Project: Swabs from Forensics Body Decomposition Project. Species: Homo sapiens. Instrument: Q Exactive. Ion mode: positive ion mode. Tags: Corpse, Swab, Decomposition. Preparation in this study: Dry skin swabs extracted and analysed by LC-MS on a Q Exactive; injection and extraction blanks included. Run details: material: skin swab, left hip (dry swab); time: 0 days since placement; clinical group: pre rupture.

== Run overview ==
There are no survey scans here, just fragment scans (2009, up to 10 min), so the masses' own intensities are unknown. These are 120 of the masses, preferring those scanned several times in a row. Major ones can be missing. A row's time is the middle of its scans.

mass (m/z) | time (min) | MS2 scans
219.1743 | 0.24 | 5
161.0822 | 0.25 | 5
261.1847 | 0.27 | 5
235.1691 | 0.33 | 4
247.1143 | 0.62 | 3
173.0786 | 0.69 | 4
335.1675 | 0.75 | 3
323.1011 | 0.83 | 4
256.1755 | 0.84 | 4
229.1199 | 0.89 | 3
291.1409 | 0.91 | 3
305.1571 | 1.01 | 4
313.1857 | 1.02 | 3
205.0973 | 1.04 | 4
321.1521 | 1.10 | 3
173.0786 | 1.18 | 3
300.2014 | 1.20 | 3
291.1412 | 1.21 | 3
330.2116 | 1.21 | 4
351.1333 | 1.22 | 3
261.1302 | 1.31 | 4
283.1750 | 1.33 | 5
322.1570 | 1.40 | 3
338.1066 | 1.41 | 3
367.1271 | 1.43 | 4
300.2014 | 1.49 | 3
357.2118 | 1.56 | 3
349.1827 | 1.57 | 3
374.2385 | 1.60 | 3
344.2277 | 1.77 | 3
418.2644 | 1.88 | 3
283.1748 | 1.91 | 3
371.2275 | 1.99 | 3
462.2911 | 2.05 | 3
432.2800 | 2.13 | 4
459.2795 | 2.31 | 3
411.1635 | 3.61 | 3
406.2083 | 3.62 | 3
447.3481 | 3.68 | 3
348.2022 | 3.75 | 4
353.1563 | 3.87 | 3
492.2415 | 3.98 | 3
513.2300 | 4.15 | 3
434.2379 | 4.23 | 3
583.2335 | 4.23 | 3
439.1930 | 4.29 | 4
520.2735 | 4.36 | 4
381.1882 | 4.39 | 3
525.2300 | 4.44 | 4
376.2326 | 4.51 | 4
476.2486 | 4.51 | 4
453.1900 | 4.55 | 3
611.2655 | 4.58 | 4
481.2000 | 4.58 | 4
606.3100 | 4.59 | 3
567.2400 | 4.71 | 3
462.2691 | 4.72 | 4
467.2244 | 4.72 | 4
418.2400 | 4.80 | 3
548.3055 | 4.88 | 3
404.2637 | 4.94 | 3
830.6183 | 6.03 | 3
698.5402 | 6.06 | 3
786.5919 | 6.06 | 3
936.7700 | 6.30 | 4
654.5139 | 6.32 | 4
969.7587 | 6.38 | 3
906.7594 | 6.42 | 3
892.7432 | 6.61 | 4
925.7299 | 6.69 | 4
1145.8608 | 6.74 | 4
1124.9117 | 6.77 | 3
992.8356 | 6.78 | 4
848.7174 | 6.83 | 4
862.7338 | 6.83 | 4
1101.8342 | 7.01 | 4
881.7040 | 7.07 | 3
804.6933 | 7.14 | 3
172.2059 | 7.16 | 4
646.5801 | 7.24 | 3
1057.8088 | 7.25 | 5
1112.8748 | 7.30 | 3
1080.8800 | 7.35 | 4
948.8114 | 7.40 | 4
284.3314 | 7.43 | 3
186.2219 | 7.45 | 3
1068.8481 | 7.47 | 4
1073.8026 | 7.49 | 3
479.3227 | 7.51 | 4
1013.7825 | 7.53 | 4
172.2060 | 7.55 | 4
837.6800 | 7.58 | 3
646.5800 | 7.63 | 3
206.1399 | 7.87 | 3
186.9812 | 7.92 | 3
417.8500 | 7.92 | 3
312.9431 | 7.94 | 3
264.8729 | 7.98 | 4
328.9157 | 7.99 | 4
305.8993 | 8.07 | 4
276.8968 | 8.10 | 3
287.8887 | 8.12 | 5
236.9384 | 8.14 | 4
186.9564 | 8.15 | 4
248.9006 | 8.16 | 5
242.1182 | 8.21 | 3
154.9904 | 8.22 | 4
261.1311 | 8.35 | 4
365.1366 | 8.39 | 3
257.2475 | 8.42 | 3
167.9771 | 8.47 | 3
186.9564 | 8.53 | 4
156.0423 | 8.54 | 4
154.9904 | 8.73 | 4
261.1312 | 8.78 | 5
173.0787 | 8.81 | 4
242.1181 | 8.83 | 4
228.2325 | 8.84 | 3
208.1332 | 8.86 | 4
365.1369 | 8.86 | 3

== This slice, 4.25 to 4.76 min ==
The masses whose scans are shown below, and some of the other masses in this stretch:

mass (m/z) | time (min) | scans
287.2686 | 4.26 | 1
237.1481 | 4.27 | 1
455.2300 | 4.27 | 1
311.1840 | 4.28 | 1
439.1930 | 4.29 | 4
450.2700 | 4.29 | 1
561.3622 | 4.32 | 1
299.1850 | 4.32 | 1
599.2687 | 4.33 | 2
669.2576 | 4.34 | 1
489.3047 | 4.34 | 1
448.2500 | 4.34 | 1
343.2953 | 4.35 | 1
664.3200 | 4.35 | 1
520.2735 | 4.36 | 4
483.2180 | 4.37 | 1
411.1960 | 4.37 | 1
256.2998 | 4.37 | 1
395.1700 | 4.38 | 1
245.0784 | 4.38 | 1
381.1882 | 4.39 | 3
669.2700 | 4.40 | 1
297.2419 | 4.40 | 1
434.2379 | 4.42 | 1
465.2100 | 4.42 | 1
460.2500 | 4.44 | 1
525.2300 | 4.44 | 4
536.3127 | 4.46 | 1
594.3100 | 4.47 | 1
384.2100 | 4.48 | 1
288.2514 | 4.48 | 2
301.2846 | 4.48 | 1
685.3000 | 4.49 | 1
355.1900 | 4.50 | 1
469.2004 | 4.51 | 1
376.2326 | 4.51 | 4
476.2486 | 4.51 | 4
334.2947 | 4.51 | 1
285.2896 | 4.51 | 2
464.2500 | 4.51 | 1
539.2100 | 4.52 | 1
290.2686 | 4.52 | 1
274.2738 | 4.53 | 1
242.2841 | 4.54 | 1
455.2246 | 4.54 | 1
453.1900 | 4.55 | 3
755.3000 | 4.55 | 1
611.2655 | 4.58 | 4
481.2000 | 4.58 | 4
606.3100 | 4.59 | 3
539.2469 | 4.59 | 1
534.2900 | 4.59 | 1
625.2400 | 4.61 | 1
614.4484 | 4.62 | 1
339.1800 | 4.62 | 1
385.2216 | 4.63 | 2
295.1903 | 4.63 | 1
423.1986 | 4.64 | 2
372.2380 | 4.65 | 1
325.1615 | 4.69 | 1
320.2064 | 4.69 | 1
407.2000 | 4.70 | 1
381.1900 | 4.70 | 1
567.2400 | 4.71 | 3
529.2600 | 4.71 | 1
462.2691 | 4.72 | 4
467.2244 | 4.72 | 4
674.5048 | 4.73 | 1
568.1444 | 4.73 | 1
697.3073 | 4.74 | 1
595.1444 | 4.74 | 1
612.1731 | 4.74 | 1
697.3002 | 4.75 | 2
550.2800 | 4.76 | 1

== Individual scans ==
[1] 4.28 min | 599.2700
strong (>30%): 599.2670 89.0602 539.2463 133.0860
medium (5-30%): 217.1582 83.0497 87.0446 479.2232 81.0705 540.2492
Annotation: Small ions: 89.0602 C4H9O2+, 87.0446 C4H7O2+, 83.0497 C5H7O+, 81.0705 C6H9+.

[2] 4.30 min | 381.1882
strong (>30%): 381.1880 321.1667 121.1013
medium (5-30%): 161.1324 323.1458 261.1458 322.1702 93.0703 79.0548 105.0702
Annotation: Ion C18H30NaO7+, likely [M+Na]+ of C18H30O7; structure open.
Peak assignments: 79.0548: C6H7+; 93.0703: C7H9+; 105.0702: C8H9+; 121.1013: C9H13+; 161.1324: C12H17+; 261.1458: C14H22NaO3+ (C4H8O4 lost); 321.1667: C16H26NaO5+ (C2H4O2 lost); 323.1458: C15H24NaO6+ (C3H6O lost); 381.1880: precursor

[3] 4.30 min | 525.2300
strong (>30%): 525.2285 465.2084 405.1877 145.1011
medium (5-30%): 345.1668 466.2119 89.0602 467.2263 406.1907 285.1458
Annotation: Ion C24H38NaO11+, likely [M+Na]+ of C24H38O11; structure open.
Peak assignments: 89.0602: C4H9O2+; 145.1011: C11H13+; 285.1458: C16H22NaO3+; 345.1668: C18H26NaO5+ (C6H12O6 lost); 405.1877: C20H30NaO7+ (C4H8O4 lost); 465.2084: C22H34NaO9+ (C2H4O2 lost); 525.2285: precursor

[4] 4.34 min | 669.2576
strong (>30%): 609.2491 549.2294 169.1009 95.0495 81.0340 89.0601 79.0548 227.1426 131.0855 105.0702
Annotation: Small ions: 169.1009 C13H13+, 131.0855 C10H11+, 105.0702 C8H9+, 95.0495 C6H7O+, 89.0601 C4H9O2+, 81.0340 C5H5O+, 79.0548 C6H7+.

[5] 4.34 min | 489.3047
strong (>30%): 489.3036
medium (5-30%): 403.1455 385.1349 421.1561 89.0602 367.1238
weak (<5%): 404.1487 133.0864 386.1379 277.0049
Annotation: Small ions: 89.0602 C4H9O2+.

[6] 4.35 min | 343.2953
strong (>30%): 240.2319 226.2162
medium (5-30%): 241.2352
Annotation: Ion formula C19H39N2O3+; adduct and structure open. Class: Carboxylic acids and derivatives.
Peak assignments: 226.2162: C14H28NO+ (C5H11NO2 lost); 240.2319: C15H30NO+ (C4H9NO2 lost)

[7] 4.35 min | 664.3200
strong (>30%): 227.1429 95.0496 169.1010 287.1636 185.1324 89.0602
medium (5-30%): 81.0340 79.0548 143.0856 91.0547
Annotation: Ion C30H50NO15+, likely [M+NH4]+ of C30H46O15; structure open.
Peak assignments: 79.0548: C6H7+; 81.0340: C5H5O+; 89.0602: C4H9O2+; 91.0547: C7H7+; 95.0496: C6H7O+; 143.0856: C11H11+; 169.1010: C13H13+; 185.1324: C14H17+; 227.1429: C16H19O+; 287.1636: C18H23O3+

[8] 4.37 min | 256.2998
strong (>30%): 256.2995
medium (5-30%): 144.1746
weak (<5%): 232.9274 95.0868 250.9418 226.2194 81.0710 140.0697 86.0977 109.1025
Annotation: Ion formula C17H38N+; adduct and structure open. This scan alone may not settle the call.

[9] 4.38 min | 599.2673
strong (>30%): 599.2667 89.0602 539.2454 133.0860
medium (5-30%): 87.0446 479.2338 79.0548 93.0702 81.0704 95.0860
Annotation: Small ions: 95.0860 C7H11+, 93.0702 C7H9+, 89.0602 C4H9O2+, 87.0446 C4H7O2+, 81.0704 C6H9+, 79.0548 C6H7+.

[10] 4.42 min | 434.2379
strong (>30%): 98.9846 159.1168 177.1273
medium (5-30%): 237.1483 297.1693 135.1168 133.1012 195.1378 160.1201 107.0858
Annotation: Ion C20H36NO9+, likely [M+NH4]+ of C20H32O9; structure open.
Peak assignments: 107.0858: C8H11+; 135.1168: C10H15+; 159.1168: C12H15+; 177.1273: C12H17O+; 195.1378: C12H19O2+; 237.1483: C14H21O3+ (C6H15NO6 lost); 297.1693: C16H25O5+ (C4H11NO4 lost)

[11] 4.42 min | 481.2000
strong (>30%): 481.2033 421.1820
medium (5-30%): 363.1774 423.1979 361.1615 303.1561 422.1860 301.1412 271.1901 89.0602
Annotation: Small ions: 89.0602 C4H9O2+.

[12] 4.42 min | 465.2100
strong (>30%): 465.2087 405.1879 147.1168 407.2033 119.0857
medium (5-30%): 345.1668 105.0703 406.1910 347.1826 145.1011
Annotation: Ion C22H34NaO9+, likely [M+Na]+ of C22H34O9; structure open.
Peak assignments: 105.0703: C8H9+; 119.0857: C9H11+; 145.1011: C11H13+; 147.1168: C11H15+; 345.1668: C18H26NaO5+ (C4H8O4 lost); 347.1826: C18H28NaO5+ (C4H6O4 lost); 405.1879: C20H30NaO7+ (C2H4O2 lost); 407.2033: C20H32NaO7+ (C2H2O2 lost); 465.2087: precursor

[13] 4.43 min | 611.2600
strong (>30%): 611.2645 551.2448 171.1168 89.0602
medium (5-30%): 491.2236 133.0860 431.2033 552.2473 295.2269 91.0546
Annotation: Small ions: 171.1168 C13H15+, 91.0546 C7H7+, 89.0602 C4H9O2+.

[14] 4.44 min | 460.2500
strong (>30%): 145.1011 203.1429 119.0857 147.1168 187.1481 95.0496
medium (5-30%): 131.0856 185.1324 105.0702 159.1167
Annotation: Small ions: 159.1167 C12H15+, 147.1168 C11H15+, 145.1011 C11H13+, 131.0856 C10H11+, 119.0857 C9H11+, 105.0702 C8H9+, 95.0496 C6H7O+. Candidate ion formulas, none certain: C26H38NO4S+, score 0.17.

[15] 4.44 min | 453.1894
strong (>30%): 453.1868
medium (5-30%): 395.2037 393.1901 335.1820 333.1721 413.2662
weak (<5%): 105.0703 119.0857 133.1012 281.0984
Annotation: Small ions: 119.0857 C9H11+, 105.0703 C8H9+.

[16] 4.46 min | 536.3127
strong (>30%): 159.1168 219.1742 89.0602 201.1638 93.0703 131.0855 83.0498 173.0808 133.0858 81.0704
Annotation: Candidate ion formulas, none certain: C29H47NO6P+, score 0.57. The first would be C29H46NO6P as [M+H]+. Under C29H47NO6P+: assigned product ions: 219.1742 C15H23O+, 201.1638 C15H21+, 159.1168 C12H15+, 131.0855 C10H11+, 93.0703 C7H9+, 83.0498 C5H7O+, 81.0704 C6H9+.

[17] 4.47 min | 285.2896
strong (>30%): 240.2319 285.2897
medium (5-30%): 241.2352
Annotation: Likely N-[3-(Dimethylamino)propyl]dodecanamide, CCCCCCCCCCCC(=O)NCCCN(C)C or a close isomer (C17H36N2O, [M+H]+). Class: Fatty Acyls.
Peak assignments: 240.2319: C15H30NO+ (C2H7N lost); 285.2897: precursor

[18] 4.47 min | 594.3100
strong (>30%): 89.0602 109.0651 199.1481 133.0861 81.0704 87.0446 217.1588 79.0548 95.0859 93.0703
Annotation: Ion C27H48NO13+, likely [M+NH4]+ of C27H44O13; structure open.
Peak assignments: 79.0548: C6H7+; 81.0704: C6H9+; 87.0446: C4H7O2+; 89.0602: C4H9O2+; 93.0703: C7H9+; 95.0859: C7H11+; 109.0651: C7H9O+; 199.1481: C15H19+; 217.1588: C15H21O+

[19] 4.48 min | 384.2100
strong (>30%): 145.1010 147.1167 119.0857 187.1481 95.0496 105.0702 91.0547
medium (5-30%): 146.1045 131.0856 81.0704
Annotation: Small ions: 147.1167 C11H15+, 145.1010 C11H13+, 131.0856 C10H11+, 119.0857 C9H11+, 105.0702 C8H9+, 95.0496 C6H7O+, 91.0547 C7H7+, 81.0704 C6H9+. Candidate ion formulas, none certain: C22H30N3OS+, score 0.42.

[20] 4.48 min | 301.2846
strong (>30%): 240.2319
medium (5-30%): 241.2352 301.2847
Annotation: Likely lauramidopropyl dimethylamine oxide, CCCCCCCCCCCC(=O)NCCC[N+](C)(C)[O-] or a close isomer (C17H36N2O2, [M+H]+). Class: Fatty Acyls.
Peak assignments: 240.2319: C15H30NO+ (C2H7NO lost); 301.2847: precursor

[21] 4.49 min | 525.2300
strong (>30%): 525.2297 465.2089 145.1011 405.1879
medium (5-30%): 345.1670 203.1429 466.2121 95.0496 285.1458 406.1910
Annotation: Ion C24H38NaO11+, likely [M+Na]+ of C24H38O11; structure open.
Peak assignments: 95.0496: C6H7O+; 145.1011: C11H13+; 203.1429: C14H19O+; 285.1458: C16H22NaO3+; 345.1670: C18H26NaO5+ (C6H12O6 lost); 405.1879: C20H30NaO7+ (C4H8O4 lost); 465.2089: C22H34NaO9+ (C2H4O2 lost); 525.2297: precursor

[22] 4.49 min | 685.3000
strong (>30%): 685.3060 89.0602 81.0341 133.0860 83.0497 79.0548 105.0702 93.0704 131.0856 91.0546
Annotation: Candidate ion formulas, none certain: C40H45O10+, score 0.55; C28H49N2O17+, score 0.18. The first would be C40H44O10 as [M+H]+. Under C40H45O10+: fragment formulas: 131.0856 C10H11+, 105.0702 C8H9+, 93.0704 C7H9+, 91.0546 C7H7+, 83.0497 C5H7O+, 81.0341 C5H5O+, 79.0548 C6H7+.

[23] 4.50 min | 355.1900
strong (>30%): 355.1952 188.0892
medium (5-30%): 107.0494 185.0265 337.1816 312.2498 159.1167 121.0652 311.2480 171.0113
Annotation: Precursor loses H2O to 337.1816. Small ions: 159.1167 C12H15+, 121.0652 C8H9O+, 107.0494 C7H7O+.

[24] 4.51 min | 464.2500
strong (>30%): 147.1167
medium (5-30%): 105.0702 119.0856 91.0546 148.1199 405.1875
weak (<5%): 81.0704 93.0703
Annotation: Ion C21H38NO10+, likely [M+NH4]+ of C21H34O10; structure open. Class: Carboxylic acids and derivatives.
Peak assignments: 81.0704: C6H9+; 91.0546: C7H7+; 93.0703: C7H9+; 105.0702: C8H9+; 119.0856: C9H11+; 147.1167: C11H15+

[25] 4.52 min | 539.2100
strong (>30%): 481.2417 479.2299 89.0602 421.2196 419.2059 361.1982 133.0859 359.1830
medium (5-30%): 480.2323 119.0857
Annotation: Small ions: 119.0857 C9H11+, 89.0602 C4H9O2+.

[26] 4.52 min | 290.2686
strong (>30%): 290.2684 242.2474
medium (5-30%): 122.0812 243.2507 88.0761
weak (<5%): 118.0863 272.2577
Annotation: Ion C16H36NO3+, likely [M+H]+ of C16H35NO3; structure open. Class: Organonitrogen compounds.
Possible structures for C16H35NO3 [M+H]+ (probability): N,N-bis(2-hydroxyethyl)dodecan-1-amine oxide, CCCCCCCCCCCC[N+]([O-])(CCO)CCO 0.46; none of these 0.54
Peak assignments: 88.0761: C4H10NO+; 118.0863: C5H12NO2+ (C11H24O lost); 122.0812: C4H12NO3+ (C12H24 lost); 242.2474: C15H32NO+ (CH4O2 lost); 272.2577: C16H34NO2+ (H2O lost); 290.2684: precursor

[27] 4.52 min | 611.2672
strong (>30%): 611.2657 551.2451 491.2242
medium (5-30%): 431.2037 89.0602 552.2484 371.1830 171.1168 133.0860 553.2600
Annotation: Ion C28H44NaO13+, likely [M+Na]+ of C28H44O13; structure open. Another ion of the same compound would help confirm this.
Peak assignments: 89.0602: C4H9O2+; 171.1168: C13H15+; 371.1830: C20H28NaO5+; 431.2037: C22H32NaO7+ (C6H12O6 lost); 491.2242: C24H36NaO9+ (C4H8O4 lost); 551.2451: C26H40NaO11+ (C2H4O2 lost); 611.2657: precursor

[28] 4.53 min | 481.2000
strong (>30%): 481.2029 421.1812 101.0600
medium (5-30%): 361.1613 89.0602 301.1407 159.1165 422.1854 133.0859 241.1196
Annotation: Precursor loses C2H4O2 to 421.1812. Small ions: 159.1165 C12H15+, 101.0600 C5H9O2+, 89.0602 C4H9O2+. Candidate ion formulas, none certain: C19H33N2O12+, score 0.09.

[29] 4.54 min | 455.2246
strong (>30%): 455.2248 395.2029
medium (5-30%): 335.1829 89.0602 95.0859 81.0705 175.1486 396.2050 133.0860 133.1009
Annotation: Small ions: 95.0859 C7H11+, 89.0602 C4H9O2+, 81.0705 C6H9+.

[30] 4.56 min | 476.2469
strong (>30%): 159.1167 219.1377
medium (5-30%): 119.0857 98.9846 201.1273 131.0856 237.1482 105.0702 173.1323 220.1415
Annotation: Ion C22H38NO10+, likely [M+NH4]+ of C22H34O10; structure open.
Peak assignments: 105.0702: C8H9+; 119.0857: C9H11+; 131.0856: C10H11+; 159.1167: C12H15+; 173.1323: C13H17+; 201.1273: C14H17O+; 219.1377: C14H19O2+; 237.1482: C14H21O3+

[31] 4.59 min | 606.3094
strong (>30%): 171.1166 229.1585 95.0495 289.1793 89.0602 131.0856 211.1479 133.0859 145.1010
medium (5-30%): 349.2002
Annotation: Appears at about the same time as scan 27, and together they fit one molecule, C28H44O13, as [M+Na]+ there and [M+NH4]+ here. The ion is then C28H48NO13+.
Peak assignments: 89.0602: C4H9O2+; 95.0495: C6H7O+; 131.0856: C10H11+; 145.1010: C11H13+; 171.1166: C13H15+; 211.1479: C16H19+; 229.1585: C16H21O+; 289.1793: C18H25O3+; 349.2002: C20H29O5+

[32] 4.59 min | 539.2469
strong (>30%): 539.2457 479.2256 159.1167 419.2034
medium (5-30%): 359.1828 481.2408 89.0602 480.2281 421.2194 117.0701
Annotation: Ion C25H40NaO11+, likely [M+Na]+ of C25H40O11; structure open. Another ion of the same compound would help confirm this.
Peak assignments: 89.0602: C4H9O2+; 117.0701: C9H9+; 159.1167: C12H15+; 359.1828: C19H28NaO5+ (C6H12O6 lost); 419.2034: C21H32NaO7+ (C4H8O4 lost); 421.2194: C21H34NaO7+ (C4H6O4 lost); 479.2256: C23H36NaO9+ (C2H4O2 lost); 481.2408: C23H38NaO9+ (C2H2O2 lost); 539.2457: precursor

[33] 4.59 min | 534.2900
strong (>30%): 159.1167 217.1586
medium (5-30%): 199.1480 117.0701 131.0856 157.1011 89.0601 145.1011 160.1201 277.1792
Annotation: Appears at about the same time as scan 32, and together they fit one molecule, C25H40O11, as [M+Na]+ there and [M+NH4]+ here. The ion is then C25H44NO11+.
Peak assignments: 89.0601: C4H9O2+; 117.0701: C9H9+; 131.0856: C10H11+; 145.1011: C11H13+; 157.1011: C12H13+; 159.1167: C12H15+; 199.1480: C15H19+; 217.1586: C15H21O+; 277.1792: C17H25O3+

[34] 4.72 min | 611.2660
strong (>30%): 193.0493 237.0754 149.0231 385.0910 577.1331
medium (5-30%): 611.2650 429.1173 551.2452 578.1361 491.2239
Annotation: Ion C28H44NaO13+, likely [M+Na]+ of C28H44O13; structure open. Another ion of the same compound would help confirm this.
Peak assignments: 149.0231: C8H5O3+; 193.0493: C10H9O4+; 237.0754: C12H13O5+; 491.2239: C24H36NaO9+ (C4H8O4 lost); 551.2452: C26H40NaO11+ (C2H4O2 lost); 611.2650: precursor

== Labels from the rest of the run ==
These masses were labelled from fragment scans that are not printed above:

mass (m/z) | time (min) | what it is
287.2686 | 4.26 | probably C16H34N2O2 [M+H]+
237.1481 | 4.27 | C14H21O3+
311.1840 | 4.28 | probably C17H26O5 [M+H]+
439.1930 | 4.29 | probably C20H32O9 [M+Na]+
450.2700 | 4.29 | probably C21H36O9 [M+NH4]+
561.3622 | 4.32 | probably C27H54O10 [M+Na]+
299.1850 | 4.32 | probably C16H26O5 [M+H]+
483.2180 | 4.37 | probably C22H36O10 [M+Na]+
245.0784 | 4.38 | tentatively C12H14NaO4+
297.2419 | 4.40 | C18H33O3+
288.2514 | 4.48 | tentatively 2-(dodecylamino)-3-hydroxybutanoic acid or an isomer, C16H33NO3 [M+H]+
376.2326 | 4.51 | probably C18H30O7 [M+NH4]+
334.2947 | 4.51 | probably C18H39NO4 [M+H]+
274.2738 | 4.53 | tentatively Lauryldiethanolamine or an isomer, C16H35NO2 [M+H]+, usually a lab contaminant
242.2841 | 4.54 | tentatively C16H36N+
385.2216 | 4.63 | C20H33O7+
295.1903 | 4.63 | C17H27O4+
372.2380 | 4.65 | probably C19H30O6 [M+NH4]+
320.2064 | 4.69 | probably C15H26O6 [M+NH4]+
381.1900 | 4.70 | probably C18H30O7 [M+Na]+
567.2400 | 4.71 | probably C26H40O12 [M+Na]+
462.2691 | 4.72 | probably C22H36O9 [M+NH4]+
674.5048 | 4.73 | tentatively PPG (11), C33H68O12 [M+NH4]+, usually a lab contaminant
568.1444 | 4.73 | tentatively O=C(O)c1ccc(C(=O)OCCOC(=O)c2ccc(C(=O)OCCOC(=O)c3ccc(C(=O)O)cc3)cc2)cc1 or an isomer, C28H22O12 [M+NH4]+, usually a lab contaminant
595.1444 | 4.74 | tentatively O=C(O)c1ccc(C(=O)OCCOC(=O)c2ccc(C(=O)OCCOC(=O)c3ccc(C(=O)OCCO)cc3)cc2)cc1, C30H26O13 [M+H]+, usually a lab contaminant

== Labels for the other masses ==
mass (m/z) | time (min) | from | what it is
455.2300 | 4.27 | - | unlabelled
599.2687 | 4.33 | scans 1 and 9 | unlabelled
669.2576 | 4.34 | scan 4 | unlabelled
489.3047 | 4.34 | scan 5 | unlabelled
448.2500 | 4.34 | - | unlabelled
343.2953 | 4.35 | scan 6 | C19H39N2O3+
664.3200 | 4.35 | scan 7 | probably C30H46O15 [M+NH4]+
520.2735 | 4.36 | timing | probably [M+NH4]+ of the molecule that gives 525.2300 (C24H38O11)
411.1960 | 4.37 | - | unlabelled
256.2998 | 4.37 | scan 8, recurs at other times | probably C17H38N+ (perhaps background, or a peak's tail)
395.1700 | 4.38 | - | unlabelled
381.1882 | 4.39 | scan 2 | probably C18H30O7 [M+Na]+
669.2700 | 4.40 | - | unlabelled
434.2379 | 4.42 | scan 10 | probably C20H32O9 [M+NH4]+
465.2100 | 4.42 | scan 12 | probably C22H34O9 [M+Na]+
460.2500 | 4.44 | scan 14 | unlabelled
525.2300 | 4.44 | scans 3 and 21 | probably C24H38O11 [M+Na]+
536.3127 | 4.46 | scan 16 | unlabelled
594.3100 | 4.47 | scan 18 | probably C27H44O13 [M+NH4]+
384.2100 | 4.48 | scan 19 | unlabelled
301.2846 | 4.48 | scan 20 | likely lauramidopropyl dimethylamine oxide or an isomer, C17H36N2O2 [M+H]+, usually a lab contaminant
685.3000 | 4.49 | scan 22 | unlabelled
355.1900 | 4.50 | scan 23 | unlabelled
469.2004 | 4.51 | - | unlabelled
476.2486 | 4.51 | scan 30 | probably C22H34O10 [M+NH4]+
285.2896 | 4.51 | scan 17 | likely N-[3-(Dimethylamino)propyl]dodecanamide or an isomer, C17H36N2O [M+H]+, usually a lab contaminant
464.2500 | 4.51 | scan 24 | probably C21H34O10 [M+NH4]+
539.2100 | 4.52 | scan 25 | unlabelled
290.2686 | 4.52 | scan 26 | probably C16H35NO3 [M+H]+
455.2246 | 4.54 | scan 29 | unlabelled
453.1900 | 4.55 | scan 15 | unlabelled
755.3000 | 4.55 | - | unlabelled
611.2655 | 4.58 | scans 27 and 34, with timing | probably [M+Na]+ of the molecule that gives 606.3100 (C28H44O13)
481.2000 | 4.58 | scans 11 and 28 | unlabelled
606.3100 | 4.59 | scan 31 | probably C28H44O13 [M+NH4]+
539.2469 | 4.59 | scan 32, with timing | probably [M+Na]+ of the molecule that gives 534.2900 (C25H40O11)
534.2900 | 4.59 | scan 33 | probably C25H40O11 [M+NH4]+
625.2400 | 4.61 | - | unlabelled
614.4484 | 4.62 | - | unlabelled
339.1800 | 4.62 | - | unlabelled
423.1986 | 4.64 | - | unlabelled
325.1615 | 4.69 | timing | probably [M+Na]+ of the molecule that gives 320.2064 (C15H26O6)
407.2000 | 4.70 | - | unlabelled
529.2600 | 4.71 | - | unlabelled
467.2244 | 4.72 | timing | probably [M+Na]+ of the molecule that gives 462.2691 (C22H36O9)
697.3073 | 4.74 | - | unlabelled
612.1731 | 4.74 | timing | probably [M+NH4]+ of the molecule that gives 595.1444 (C30H26O13), usually a lab contaminant
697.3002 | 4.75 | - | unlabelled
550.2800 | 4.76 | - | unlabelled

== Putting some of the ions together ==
- At 4.44 min, 2 masses probably come from one molecule, C24H38O11: 525.2300 [M+Na]+ and 520.2735 [M+NH4]+.
- At 4.59 min, 2 masses probably come from one molecule, C28H44O13: 606.3100 [M+NH4]+ and 611.2655 [M+Na]+.
- At 4.59 min, 2 masses probably come from one molecule, C25H40O11: 534.2900 [M+NH4]+ and 539.2469 [M+Na]+.
- At 4.69 min, 2 masses probably come from one molecule, C15H26O6: 320.2064 [M+NH4]+ and 325.1615 [M+Na]+.
- At 4.72 min, 2 masses probably come from one molecule, C22H36O9: 462.2691 [M+NH4]+ and 467.2244 [M+Na]+.
- At 4.74 min, 2 masses probably come from one molecule, tentatively O=C(O)c1ccc(C(=O)OCCOC(=O)c2ccc(C(=O)OCCOC(=O)c3ccc(C(=O)OCCO)cc3)cc2)cc1 (C30H26O13), usually a lab contaminant: 595.1444 [M+H]+ and 612.1731 [M+NH4]+.